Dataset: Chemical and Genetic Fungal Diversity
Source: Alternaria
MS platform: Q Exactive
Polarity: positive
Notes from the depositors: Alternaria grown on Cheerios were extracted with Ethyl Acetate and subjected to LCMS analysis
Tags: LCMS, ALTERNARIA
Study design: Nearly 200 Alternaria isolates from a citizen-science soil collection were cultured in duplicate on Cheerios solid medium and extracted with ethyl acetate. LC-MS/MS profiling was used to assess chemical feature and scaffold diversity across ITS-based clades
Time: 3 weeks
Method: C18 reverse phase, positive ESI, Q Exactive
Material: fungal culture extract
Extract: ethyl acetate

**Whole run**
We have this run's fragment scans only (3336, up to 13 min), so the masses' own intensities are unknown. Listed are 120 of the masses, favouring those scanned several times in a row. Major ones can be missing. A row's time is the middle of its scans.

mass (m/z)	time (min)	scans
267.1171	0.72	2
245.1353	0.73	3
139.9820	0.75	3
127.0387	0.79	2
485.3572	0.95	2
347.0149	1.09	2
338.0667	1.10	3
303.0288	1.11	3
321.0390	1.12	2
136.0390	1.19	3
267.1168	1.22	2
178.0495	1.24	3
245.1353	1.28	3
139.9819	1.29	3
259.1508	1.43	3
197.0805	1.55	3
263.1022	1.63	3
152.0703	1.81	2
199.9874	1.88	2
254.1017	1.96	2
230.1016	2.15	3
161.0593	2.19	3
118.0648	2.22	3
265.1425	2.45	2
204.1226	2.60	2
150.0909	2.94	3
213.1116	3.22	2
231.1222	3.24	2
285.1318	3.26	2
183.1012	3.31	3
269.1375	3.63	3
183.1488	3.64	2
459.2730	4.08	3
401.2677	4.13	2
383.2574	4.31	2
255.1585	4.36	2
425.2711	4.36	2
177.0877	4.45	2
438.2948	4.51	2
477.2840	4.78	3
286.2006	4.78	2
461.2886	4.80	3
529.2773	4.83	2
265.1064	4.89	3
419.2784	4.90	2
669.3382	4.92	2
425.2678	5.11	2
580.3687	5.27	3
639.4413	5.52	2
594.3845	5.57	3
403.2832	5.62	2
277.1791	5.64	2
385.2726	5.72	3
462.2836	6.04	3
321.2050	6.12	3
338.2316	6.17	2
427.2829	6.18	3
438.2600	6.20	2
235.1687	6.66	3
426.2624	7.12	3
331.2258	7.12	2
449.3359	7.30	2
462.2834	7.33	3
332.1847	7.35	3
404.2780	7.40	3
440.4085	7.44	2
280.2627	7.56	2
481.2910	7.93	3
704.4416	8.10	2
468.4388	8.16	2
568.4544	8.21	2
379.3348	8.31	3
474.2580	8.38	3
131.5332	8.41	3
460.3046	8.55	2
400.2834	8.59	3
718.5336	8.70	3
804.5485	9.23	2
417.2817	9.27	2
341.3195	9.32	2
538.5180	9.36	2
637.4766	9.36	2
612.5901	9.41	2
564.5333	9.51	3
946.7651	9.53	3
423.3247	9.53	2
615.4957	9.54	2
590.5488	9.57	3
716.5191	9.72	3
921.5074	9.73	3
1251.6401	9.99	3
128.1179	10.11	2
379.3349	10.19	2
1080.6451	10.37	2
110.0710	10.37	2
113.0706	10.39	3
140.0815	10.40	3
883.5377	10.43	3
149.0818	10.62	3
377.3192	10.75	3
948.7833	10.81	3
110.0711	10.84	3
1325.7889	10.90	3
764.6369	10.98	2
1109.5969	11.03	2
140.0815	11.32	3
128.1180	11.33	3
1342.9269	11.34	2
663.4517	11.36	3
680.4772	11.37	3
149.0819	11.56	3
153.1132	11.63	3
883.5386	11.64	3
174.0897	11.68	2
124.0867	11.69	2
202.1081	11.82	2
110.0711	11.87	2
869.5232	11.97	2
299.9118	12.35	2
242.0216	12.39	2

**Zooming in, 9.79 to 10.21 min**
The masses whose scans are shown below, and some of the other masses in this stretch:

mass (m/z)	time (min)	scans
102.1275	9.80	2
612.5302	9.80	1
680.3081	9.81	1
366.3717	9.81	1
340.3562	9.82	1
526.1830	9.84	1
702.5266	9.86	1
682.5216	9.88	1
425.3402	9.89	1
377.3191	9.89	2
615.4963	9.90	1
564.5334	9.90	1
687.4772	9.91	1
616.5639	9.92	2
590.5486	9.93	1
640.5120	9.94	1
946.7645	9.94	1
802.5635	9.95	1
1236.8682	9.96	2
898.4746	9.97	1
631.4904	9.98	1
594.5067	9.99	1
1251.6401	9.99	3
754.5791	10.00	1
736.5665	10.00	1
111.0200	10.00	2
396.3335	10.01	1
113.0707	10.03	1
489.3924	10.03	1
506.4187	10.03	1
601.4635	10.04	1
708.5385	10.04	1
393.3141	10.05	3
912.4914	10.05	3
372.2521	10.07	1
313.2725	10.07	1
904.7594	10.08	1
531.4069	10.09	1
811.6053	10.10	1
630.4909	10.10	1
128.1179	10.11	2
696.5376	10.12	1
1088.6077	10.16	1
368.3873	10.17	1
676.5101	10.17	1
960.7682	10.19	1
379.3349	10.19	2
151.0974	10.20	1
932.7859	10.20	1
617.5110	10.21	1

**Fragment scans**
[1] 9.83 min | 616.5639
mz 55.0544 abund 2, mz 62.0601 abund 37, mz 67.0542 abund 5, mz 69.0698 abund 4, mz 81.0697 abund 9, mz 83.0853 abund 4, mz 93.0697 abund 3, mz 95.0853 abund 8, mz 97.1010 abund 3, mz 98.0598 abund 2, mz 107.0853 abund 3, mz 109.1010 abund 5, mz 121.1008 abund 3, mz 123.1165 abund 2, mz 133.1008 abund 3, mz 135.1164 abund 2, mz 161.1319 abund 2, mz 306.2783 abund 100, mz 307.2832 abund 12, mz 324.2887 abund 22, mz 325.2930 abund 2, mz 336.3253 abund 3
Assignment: Best ion formula, uncertain: C40H74NO3+. (p = 0.56).
Possible structures for C40H73NO3 [M+H]+ (probability): CCCCCC=CCC=CCCCCCCCC(=O)NCCOC(=O)CCCCCCCCCC=CCCCCCCCC (in silico) 0.11; none of these 0.89
Peaks: m/z 324.2887 C20H38NO2+; m/z 306.2783 C20H36NO+; m/z 109.1010 C8H13+; m/z 95.0853 C7H11+; m/z 81.0697 C6H9+; m/z 69.0698 C5H9+; m/z 67.0542 C5H7+; m/z 62.0601 C2H8NO+

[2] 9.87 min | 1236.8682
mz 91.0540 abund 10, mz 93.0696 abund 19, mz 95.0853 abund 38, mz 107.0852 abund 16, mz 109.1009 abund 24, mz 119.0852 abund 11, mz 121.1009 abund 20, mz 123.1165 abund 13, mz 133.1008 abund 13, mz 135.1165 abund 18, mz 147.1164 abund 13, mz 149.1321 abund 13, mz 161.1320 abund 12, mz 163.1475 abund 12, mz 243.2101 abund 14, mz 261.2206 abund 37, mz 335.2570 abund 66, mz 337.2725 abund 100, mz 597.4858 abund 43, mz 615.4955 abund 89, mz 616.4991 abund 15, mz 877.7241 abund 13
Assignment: Fragments with one fitting formula: 163.1475 C12H19+, 161.1320 C12H17+, 149.1321 C11H17+, 147.1164 C11H15+, 135.1165 C10H15+, 133.1008 C10H13+, 123.1165 C9H15+, 121.1009 C9H13+, 119.0852 C9H11+, 109.1009 C8H13+, 107.0852 C8H11+, 95.0853 C7H11+, 93.0696 C7H9+, 91.0540 C7H7+.

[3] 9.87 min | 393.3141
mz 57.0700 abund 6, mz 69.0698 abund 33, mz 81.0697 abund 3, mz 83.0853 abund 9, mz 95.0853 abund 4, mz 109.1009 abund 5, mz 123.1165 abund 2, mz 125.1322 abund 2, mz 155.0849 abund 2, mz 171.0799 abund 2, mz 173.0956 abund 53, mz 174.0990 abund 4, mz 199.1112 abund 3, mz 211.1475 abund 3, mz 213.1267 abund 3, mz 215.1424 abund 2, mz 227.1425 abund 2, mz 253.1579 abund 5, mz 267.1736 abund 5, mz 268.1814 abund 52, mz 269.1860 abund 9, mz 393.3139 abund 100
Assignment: [M+H]+ of C28H40O; best candidate, uncertain: Ergosta-4,6,8(14),22-tetraen-3-one, CC(C)C(C)C=CC(C)C1CCC2=C3C=CC4=CC(=O)CCC4(C)C3CCC21C. (p = 0.66).
Possible structures for C28H40O [M+H]+ (probability): Ergosta-4,6,8(14),22-tetraen-3-one, CC(C)C(C)C=CC(C)C1CCC2=C3C=CC4=CC(=O)CCC4(C)C3CCC21C 0.66; none of these 0.34
Peaks: m/z 393.3139 C28H41O+ (precursor); m/z 268.1814 C19H24O+•; m/z 267.1736 C19H23O+; m/z 253.1579 C18H21O+; m/z 215.1424 C15H19O+; m/z 213.1267 C15H17O+; m/z 211.1475 C16H19+; m/z 199.1112 C14H15O+; m/z 173.0956 C12H13O+; m/z 171.0799 C12H11O+; m/z 125.1322 C9H17+; m/z 123.1165 C9H15+; m/z 109.1009 C8H13+; m/z 95.0853 C7H11+; m/z 83.0853 C6H11+; m/z 81.0697 C6H9+; m/z 69.0698 C5H9+; m/z 57.0700 C4H9+

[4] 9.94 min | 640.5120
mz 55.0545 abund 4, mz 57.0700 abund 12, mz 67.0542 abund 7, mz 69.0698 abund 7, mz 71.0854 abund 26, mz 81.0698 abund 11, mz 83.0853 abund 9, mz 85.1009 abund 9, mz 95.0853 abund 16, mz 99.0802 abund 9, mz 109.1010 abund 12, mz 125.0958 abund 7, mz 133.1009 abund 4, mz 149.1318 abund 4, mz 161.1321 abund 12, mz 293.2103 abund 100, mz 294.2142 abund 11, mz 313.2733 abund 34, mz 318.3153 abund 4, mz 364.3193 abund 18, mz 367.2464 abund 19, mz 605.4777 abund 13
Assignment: Best ion formula, uncertain: C37H70NO7+.
Peaks: m/z 605.4777 C37H65O6+ (H2O + NH3 lost); m/z 367.2464 C21H35O5+; m/z 364.3193 C23H42NO2+; m/z 313.2733 C19H37O3+; m/z 293.2103 C18H29O3+; m/z 161.1321 C12H17+; m/z 125.0958 C8H13O+; m/z 109.1010 C8H13+; m/z 99.0802 C6H11O+; m/z 95.0853 C7H11+; m/z 85.1009 C6H13+; m/z 83.0853 C6H11+; m/z 81.0698 C6H9+; m/z 71.0854 C5H11+; m/z 69.0698 C5H9+; m/z 67.0542 C5H7+; m/z 57.0700 C4H9+

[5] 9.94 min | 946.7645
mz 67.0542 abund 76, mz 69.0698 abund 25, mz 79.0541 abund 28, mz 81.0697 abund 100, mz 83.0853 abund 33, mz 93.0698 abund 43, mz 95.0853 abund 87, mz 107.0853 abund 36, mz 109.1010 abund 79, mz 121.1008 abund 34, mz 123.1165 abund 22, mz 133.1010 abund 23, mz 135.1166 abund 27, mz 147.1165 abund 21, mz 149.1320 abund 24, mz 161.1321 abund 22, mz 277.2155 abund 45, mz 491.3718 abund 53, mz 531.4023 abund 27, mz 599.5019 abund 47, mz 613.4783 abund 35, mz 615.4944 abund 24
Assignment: Best ion formula, uncertain: C57H104NO9+.
Peaks: m/z 599.5019 C39H67O4+; m/z 531.4023 C33H55O5+; m/z 491.3718 C30H51O5+; m/z 277.2155 C18H29O2+; m/z 161.1321 C12H17+; m/z 149.1320 C11H17+; m/z 147.1165 C11H15+; m/z 135.1166 C10H15+; m/z 133.1010 C10H13+; m/z 123.1165 C9H15+; m/z 121.1008 C9H13+; m/z 109.1010 C8H13+; m/z 107.0853 C8H11+; m/z 95.0853 C7H11+; m/z 93.0698 C7H9+; m/z 83.0853 C6H11+; m/z 81.0697 C6H9+; m/z 79.0541 C6H7+; m/z 69.0698 C5H9+; m/z 67.0542 C5H7+

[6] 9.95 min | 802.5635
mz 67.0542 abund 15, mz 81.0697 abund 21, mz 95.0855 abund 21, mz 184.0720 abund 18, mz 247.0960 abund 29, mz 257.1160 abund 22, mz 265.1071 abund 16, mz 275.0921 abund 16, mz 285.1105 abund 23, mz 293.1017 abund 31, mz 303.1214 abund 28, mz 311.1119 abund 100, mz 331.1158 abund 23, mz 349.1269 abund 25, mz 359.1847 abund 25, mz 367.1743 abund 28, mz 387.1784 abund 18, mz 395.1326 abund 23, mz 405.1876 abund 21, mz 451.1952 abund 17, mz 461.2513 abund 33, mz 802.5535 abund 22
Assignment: Fragments with one fitting formula: 95.0855 C7H11+, 81.0697 C6H9+, 67.0542 C5H7+.

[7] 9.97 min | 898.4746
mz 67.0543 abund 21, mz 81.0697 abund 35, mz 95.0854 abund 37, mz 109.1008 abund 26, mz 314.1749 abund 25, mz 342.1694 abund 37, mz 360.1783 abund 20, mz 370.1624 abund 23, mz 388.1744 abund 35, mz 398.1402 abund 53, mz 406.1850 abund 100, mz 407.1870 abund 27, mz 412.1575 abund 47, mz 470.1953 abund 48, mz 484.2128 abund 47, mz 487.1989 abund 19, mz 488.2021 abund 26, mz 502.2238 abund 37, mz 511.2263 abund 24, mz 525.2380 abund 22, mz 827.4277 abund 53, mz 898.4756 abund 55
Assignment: Fragments with one fitting formula: 109.1008 C8H13+, 95.0854 C7H11+, 81.0697 C6H9+, 67.0543 C5H7+.

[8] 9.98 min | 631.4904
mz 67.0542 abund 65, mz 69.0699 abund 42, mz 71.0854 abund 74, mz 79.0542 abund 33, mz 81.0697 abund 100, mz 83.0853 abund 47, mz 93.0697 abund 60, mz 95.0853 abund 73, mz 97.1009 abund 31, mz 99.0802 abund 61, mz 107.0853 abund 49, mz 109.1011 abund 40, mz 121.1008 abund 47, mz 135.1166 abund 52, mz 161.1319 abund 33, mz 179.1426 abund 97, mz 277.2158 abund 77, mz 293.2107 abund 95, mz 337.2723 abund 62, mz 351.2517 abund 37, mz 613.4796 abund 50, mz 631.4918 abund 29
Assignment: Best ion formula, uncertain: C39H67O6+. (p = 0.86).
Peaks: m/z 631.4918 C39H67O6+ (precursor); m/z 613.4796 C39H65O5+ (H2O lost); m/z 351.2517 C21H35O4+; m/z 337.2723 C21H37O3+; m/z 293.2107 C18H29O3+; m/z 277.2158 C18H29O2+; m/z 179.1426 C12H19O+; m/z 161.1319 C12H17+; m/z 135.1166 C10H15+; m/z 121.1008 C9H13+; m/z 109.1011 C8H13+; m/z 107.0853 C8H11+; m/z 99.0802 C6H11O+; m/z 97.1009 C7H13+; m/z 95.0853 C7H11+; m/z 93.0697 C7H9+; m/z 83.0853 C6H11+; m/z 81.0697 C6H9+; m/z 79.0542 C6H7+; m/z 71.0854 C5H11+; m/z 69.0699 C5H9+; m/z 67.0542 C5H7+

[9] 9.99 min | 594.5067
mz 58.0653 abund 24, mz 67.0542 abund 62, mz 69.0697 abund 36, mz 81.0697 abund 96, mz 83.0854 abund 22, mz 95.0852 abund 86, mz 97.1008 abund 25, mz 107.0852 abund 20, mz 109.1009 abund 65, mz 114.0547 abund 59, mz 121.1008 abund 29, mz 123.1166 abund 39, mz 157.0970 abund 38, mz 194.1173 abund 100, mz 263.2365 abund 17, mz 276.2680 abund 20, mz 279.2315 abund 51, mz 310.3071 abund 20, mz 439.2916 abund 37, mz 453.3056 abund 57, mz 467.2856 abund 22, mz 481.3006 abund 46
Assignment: Best ion formula, uncertain: C36H68NO5+. (p = 0.88).
Peaks: m/z 279.2315 C18H31O2+; m/z 276.2680 C19H34N+; m/z 263.2365 C18H31O+; m/z 194.1173 C11H16NO2+; m/z 123.1166 C9H15+; m/z 121.1008 C9H13+; m/z 109.1009 C8H13+; m/z 107.0852 C8H11+; m/z 97.1008 C7H13+; m/z 95.0852 C7H11+; m/z 83.0854 C6H11+; m/z 81.0697 C6H9+; m/z 69.0697 C5H9+; m/z 67.0542 C5H7+

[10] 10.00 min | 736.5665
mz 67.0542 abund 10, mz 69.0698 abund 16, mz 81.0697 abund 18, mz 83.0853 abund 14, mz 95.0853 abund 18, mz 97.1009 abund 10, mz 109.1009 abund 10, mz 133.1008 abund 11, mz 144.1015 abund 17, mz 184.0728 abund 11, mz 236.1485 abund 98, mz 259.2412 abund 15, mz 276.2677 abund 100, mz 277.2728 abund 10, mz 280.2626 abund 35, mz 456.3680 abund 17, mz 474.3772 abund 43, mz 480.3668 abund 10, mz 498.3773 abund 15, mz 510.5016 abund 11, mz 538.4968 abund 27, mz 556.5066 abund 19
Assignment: C43H78NO8+; most likely C43H77NO8 as [M+H]+. No structure assigned. (p = 0.75).
Peaks: m/z 556.5066 C37H66NO2+; m/z 538.4968 C37H64NO+; m/z 510.5016 C36H64N+; m/z 498.3773 C28H52NO6+; m/z 480.3668 C28H50NO5+; m/z 474.3772 C26H52NO6+; m/z 456.3680 C26H50NO5+; m/z 280.2626 C18H34NO+; m/z 276.2677 C19H34N+; m/z 259.2412 C19H31+; m/z 236.1485 C10H22NO5+; m/z 144.1015 C7H14NO2+; m/z 133.1008 C10H13+; m/z 109.1009 C8H13+; m/z 97.1009 C7H13+; m/z 95.0853 C7H11+; m/z 83.0853 C6H11+; m/z 81.0697 C6H9+; m/z 69.0698 C5H9+; m/z 67.0542 C5H7+

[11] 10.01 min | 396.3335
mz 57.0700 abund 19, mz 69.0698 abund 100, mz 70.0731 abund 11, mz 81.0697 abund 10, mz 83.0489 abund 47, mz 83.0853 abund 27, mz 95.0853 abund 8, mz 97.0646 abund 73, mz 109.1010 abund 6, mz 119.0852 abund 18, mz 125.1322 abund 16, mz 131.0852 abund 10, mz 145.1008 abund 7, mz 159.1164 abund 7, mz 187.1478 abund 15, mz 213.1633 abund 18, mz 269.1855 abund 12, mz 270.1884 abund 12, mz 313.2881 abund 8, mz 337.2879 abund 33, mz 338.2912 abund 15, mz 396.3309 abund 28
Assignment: Fragments with one fitting formula: 159.1164 C12H15+, 145.1008 C11H13+, 131.0852 C10H11+, 125.1322 C9H17+, 119.0852 C9H11+, 109.1010 C8H13+, 97.0646 C6H9O+, 95.0853 C7H11+, 83.0853 C6H11+, 83.0489 C5H7O+, 81.0697 C6H9+, 69.0698 C5H9+, 57.0700 C4H9+.

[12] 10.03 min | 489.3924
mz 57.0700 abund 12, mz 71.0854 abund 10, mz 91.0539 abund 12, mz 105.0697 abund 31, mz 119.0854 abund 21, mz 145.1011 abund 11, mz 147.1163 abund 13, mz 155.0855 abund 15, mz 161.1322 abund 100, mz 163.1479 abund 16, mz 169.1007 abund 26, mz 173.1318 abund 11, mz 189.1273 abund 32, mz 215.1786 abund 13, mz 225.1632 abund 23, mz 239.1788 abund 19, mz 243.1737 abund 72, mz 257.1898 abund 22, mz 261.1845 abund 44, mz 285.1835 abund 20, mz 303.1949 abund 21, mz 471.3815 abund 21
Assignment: Best ion formula, uncertain: C31H53O4+. (p = 0.82).
Peaks: m/z 471.3815 C31H51O3+ (H2O lost); m/z 303.1949 C19H27O3+; m/z 261.1845 C17H25O2+; m/z 257.1898 C18H25O+; m/z 243.1737 C17H23O+; m/z 239.1788 C18H23+; m/z 225.1632 C17H21+; m/z 215.1786 C16H23+; m/z 189.1273 C13H17O+; m/z 173.1318 C13H17+; m/z 169.1007 C13H13+; m/z 163.1479 C12H19+; m/z 161.1322 C12H17+; m/z 155.0855 C12H11+; m/z 147.1163 C11H15+; m/z 145.1011 C11H13+; m/z 119.0854 C9H11+; m/z 105.0697 C8H9+; m/z 91.0539 C7H7+; m/z 71.0854 C5H11+; m/z 57.0700 C4H9+

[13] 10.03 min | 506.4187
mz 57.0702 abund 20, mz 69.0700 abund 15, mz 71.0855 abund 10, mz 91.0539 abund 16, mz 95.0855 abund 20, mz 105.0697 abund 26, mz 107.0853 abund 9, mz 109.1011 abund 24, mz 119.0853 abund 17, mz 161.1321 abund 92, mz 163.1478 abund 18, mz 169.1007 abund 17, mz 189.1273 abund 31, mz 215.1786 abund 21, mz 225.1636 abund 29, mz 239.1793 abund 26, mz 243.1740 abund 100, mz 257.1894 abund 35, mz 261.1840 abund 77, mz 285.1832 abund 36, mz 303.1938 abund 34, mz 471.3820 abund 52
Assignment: Best ion formula, uncertain: C31H56NO4+. (p = 0.63).
Peaks: m/z 471.3820 C31H51O3+ (H2O + NH3 lost); m/z 261.1840 C17H25O2+; m/z 257.1894 C18H25O+; m/z 243.1740 C17H23O+; m/z 239.1793 C18H23+; m/z 225.1636 C17H21+; m/z 215.1786 C16H23+; m/z 189.1273 C13H17O+; m/z 169.1007 C13H13+; m/z 163.1478 C12H19+; m/z 161.1321 C12H17+; m/z 119.0853 C9H11+; m/z 109.1011 C8H13+; m/z 107.0853 C8H11+; m/z 105.0697 C8H9+; m/z 95.0855 C7H11+; m/z 91.0539 C7H7+; m/z 71.0855 C5H11+; m/z 69.0700 C5H9+; m/z 57.0702 C4H9+

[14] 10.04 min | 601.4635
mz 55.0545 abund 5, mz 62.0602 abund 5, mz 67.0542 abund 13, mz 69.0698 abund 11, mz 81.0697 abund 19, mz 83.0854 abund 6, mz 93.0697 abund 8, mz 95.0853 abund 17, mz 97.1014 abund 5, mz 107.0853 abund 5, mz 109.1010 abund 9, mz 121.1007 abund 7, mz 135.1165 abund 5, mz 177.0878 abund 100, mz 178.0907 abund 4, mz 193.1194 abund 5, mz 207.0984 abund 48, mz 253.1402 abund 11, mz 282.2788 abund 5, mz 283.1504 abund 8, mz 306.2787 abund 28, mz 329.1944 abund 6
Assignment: Fragments with one fitting formula: 135.1165 C10H15+, 121.1007 C9H13+, 109.1010 C8H13+, 107.0853 C8H11+, 97.1014 C7H13+, 95.0853 C7H11+, 93.0697 C7H9+, 83.0854 C6H11+, 81.0697 C6H9+, 69.0698 C5H9+, 67.0542 C5H7+, 55.0545 C4H7+.

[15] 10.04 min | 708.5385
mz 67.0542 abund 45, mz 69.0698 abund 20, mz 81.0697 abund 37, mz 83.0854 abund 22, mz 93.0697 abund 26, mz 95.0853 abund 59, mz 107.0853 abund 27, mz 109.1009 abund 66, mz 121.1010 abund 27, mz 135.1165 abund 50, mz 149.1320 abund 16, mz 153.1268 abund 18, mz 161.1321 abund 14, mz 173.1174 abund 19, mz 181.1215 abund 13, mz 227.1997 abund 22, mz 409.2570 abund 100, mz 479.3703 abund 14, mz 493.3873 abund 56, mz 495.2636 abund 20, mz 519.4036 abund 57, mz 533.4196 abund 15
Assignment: Best ion formula, uncertain: C41H74NO8+.
Peaks: m/z 533.4196 C33H57O5+; m/z 519.4036 C32H55O5+; m/z 493.3873 C30H53O5+; m/z 479.3703 C29H51O5+; m/z 409.2570 C23H37O6+; m/z 227.1997 C14H27O2+; m/z 181.1215 C11H17O2+; m/z 173.1174 C9H17O3+; m/z 161.1321 C12H17+; m/z 153.1268 C10H17O+; m/z 149.1320 C11H17+; m/z 135.1165 C10H15+; m/z 121.1010 C9H13+; m/z 109.1009 C8H13+; m/z 107.0853 C8H11+; m/z 95.0853 C7H11+; m/z 93.0697 C7H9+; m/z 83.0854 C6H11+; m/z 81.0697 C6H9+; m/z 69.0698 C5H9+; m/z 67.0542 C5H7+

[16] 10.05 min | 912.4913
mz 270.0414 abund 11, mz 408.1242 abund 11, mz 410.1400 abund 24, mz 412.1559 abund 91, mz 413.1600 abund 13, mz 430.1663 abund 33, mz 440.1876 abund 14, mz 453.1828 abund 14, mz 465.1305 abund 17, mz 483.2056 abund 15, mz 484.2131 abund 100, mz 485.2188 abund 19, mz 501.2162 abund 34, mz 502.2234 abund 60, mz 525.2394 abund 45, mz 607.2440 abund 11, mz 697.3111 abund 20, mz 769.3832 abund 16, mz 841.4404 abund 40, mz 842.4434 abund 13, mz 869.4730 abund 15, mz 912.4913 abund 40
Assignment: Best ion formula, uncertain: C46H74NO17+. This ion alone may not settle the call. (p = 0.58).
Peaks: m/z 912.4913 C46H74NO17+ (precursor); m/z 869.4730 C44H71NO16+•; m/z 841.4404 C42H67NO16+•; m/z 769.3832 C38H59NO15+•; m/z 697.3111 C30H51NO17+•; m/z 607.2440 C26H41NO15+•; m/z 525.2394 C19H41O16+; m/z 501.2162 C20H37O14+; m/z 483.2056 C20H35O13+; m/z 465.1305 C29H21O6+; m/z 453.1828 C33H25O2+; m/z 410.1400 C16H26O12+•; m/z 408.1242 C16H24O12+•

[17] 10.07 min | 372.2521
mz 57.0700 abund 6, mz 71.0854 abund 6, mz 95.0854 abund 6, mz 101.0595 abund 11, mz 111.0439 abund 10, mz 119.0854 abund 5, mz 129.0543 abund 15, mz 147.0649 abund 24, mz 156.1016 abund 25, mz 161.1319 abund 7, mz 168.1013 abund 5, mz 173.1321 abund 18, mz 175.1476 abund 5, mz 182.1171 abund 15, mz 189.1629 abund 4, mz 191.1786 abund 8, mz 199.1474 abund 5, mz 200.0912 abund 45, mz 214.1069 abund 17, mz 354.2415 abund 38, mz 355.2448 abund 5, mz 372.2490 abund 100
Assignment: Losses from the precursor: H2O to 354.2415. Fragments with one fitting formula: 173.1321 C13H17+, 161.1319 C12H17+, 156.1016 C8H14NO2+, 147.0649 C6H11O4+, 129.0543 C6H9O3+, 119.0854 C9H11+, 111.0439 C6H7O2+, 101.0595 C5H9O2+, 95.0854 C7H11+, 71.0854 C5H11+, 57.0700 C4H9+.

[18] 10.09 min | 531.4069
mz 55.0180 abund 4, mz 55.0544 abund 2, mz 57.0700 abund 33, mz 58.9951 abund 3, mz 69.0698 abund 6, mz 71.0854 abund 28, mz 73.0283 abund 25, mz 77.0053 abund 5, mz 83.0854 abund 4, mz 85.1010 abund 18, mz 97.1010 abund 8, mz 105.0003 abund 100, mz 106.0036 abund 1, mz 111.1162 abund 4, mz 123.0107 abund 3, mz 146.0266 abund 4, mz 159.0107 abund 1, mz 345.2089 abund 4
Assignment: Likely CCCCCCCCCCCCOC(=O)CCSCCC(=O)OCCCCCCC(O)CCCCC or a close isomer (C30H58O5S, [M+H]+). (p = 0.87). Likely class: Carboxylic acids and derivatives.
Peaks: m/z 111.1162 C8H15+; m/z 105.0003 C3H5O2S+; m/z 97.1010 C7H13+; m/z 85.1010 C6H13+; m/z 83.0854 C6H11+; m/z 77.0053 C2H5OS+; m/z 73.0283 C3H5O2+; m/z 71.0854 C5H11+; m/z 69.0698 C5H9+; m/z 57.0700 C4H9+

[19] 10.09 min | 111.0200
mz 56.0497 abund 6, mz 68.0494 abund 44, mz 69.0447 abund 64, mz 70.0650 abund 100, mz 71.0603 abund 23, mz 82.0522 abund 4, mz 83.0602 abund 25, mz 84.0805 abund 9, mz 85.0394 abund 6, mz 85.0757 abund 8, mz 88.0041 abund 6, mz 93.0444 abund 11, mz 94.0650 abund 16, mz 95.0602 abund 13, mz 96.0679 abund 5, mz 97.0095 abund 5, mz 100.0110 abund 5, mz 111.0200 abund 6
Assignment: Unassigned.

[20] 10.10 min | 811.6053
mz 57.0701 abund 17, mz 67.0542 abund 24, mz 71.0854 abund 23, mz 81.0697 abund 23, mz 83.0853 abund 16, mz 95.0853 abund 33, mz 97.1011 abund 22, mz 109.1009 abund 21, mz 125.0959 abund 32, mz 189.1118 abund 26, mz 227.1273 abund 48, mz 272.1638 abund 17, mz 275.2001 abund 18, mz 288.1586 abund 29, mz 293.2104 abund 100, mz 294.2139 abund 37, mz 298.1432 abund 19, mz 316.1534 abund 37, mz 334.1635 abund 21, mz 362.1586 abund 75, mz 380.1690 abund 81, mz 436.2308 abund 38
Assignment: Fragments with one fitting formula: 125.0959 C8H13O+, 109.1009 C8H13+, 97.1011 C7H13+, 95.0853 C7H11+, 83.0853 C6H11+, 81.0697 C6H9+, 71.0854 C5H11+, 67.0542 C5H7+, 57.0701 C4H9+.

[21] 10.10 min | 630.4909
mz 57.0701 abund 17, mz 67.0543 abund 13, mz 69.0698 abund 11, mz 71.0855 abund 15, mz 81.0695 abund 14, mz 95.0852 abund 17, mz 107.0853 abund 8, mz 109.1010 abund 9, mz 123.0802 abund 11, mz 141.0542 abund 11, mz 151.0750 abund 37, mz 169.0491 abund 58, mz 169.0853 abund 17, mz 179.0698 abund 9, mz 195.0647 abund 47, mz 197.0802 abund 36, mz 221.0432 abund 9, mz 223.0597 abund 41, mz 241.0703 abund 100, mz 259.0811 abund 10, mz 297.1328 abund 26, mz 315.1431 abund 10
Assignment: C35H68NO8+; most likely C35H64O8 as [M+NH4]+. No structure assigned. (p = 0.78).
Peaks: m/z 315.1431 C15H23O7+; m/z 297.1328 C15H21O6+; m/z 259.0811 C11H15O7+; m/z 241.0703 C11H13O6+; m/z 223.0597 C11H11O5+; m/z 221.0432 C11H9O5+; m/z 197.0802 C10H13O4+; m/z 195.0647 C10H11O4+; m/z 179.0698 C10H11O3+; m/z 169.0853 C9H13O3+; m/z 169.0491 C8H9O4+; m/z 151.0750 C9H11O2+; m/z 141.0542 C7H9O3+; m/z 123.0802 C8H11O+; m/z 109.1010 C8H13+; m/z 107.0853 C8H11+; m/z 95.0852 C7H11+; m/z 81.0695 C6H9+; m/z 71.0855 C5H11+; m/z 69.0698 C5H9+; m/z 67.0543 C5H7+; m/z 57.0701 C4H9+

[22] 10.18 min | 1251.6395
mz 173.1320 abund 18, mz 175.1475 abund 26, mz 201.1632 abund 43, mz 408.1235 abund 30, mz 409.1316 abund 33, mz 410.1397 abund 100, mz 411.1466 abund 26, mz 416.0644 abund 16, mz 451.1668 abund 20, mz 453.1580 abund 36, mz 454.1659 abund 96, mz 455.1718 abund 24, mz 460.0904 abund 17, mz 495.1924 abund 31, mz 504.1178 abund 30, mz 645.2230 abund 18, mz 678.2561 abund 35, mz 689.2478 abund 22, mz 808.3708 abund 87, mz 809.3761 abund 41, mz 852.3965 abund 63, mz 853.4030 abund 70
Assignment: Fragments with one fitting formula: 173.1320 C13H17+.

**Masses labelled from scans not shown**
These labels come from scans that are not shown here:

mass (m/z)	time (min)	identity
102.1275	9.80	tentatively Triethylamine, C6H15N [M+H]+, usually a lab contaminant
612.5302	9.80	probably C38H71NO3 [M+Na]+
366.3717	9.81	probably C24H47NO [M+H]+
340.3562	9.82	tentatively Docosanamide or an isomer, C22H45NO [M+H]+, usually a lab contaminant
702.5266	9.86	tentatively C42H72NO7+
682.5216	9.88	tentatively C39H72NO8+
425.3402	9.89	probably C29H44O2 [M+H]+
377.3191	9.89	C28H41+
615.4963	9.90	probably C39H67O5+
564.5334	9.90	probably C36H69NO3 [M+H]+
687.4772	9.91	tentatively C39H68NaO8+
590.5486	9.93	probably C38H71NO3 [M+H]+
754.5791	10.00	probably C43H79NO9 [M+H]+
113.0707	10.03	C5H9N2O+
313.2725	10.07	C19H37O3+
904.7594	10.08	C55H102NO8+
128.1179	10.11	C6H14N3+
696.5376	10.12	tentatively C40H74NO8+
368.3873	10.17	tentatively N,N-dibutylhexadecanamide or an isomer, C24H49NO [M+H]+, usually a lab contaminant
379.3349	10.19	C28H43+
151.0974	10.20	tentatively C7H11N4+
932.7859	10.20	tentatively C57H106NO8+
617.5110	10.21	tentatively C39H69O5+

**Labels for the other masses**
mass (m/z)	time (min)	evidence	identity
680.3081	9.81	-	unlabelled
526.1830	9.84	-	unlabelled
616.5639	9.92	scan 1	tentatively C40H74NO3+
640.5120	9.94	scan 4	tentatively C37H70NO7+
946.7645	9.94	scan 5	tentatively C57H104NO9+
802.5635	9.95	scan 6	unlabelled
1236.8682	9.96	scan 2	unlabelled
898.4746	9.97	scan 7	unlabelled
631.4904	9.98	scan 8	tentatively C39H67O6+
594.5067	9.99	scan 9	tentatively C36H68NO5+
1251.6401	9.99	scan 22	unlabelled
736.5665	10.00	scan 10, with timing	probably [M+H-H2O]+ of the molecule that gives 754.5791 (C43H79NO9)
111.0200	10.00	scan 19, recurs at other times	unlabelled (perhaps background, or a peak's tail)
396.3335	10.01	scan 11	unlabelled
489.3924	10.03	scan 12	tentatively C31H53O4+
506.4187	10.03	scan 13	tentatively C31H56NO4+
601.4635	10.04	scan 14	unlabelled
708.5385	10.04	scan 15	tentatively C41H74NO8+
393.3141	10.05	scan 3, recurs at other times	tentatively Ergosta-4,6,8(14),22-tetraen-3-one, C28H40O [M+H]+ (perhaps background, or a peak's tail)
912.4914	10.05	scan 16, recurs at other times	tentatively C46H74NO17+ (perhaps background, or a peak's tail)
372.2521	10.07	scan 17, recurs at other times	unlabelled (perhaps background, or a peak's tail)
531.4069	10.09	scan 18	likely CCCCCCCCCCCCOC(=O)CCSCCC(=O)OCCCCCCC(O)CCCCC or an isomer, C30H58O5S [M+H]+, usually a lab contaminant
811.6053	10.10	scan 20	unlabelled
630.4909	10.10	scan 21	probably C35H64O8 [M+NH4]+
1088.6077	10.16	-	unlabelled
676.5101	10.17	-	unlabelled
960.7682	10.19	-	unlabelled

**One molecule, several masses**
- At 10.00 min, 2 masses probably come from one molecule, C43H79NO9: 754.5791 [M+H]+ and 736.5665 [M+H-H2O]+.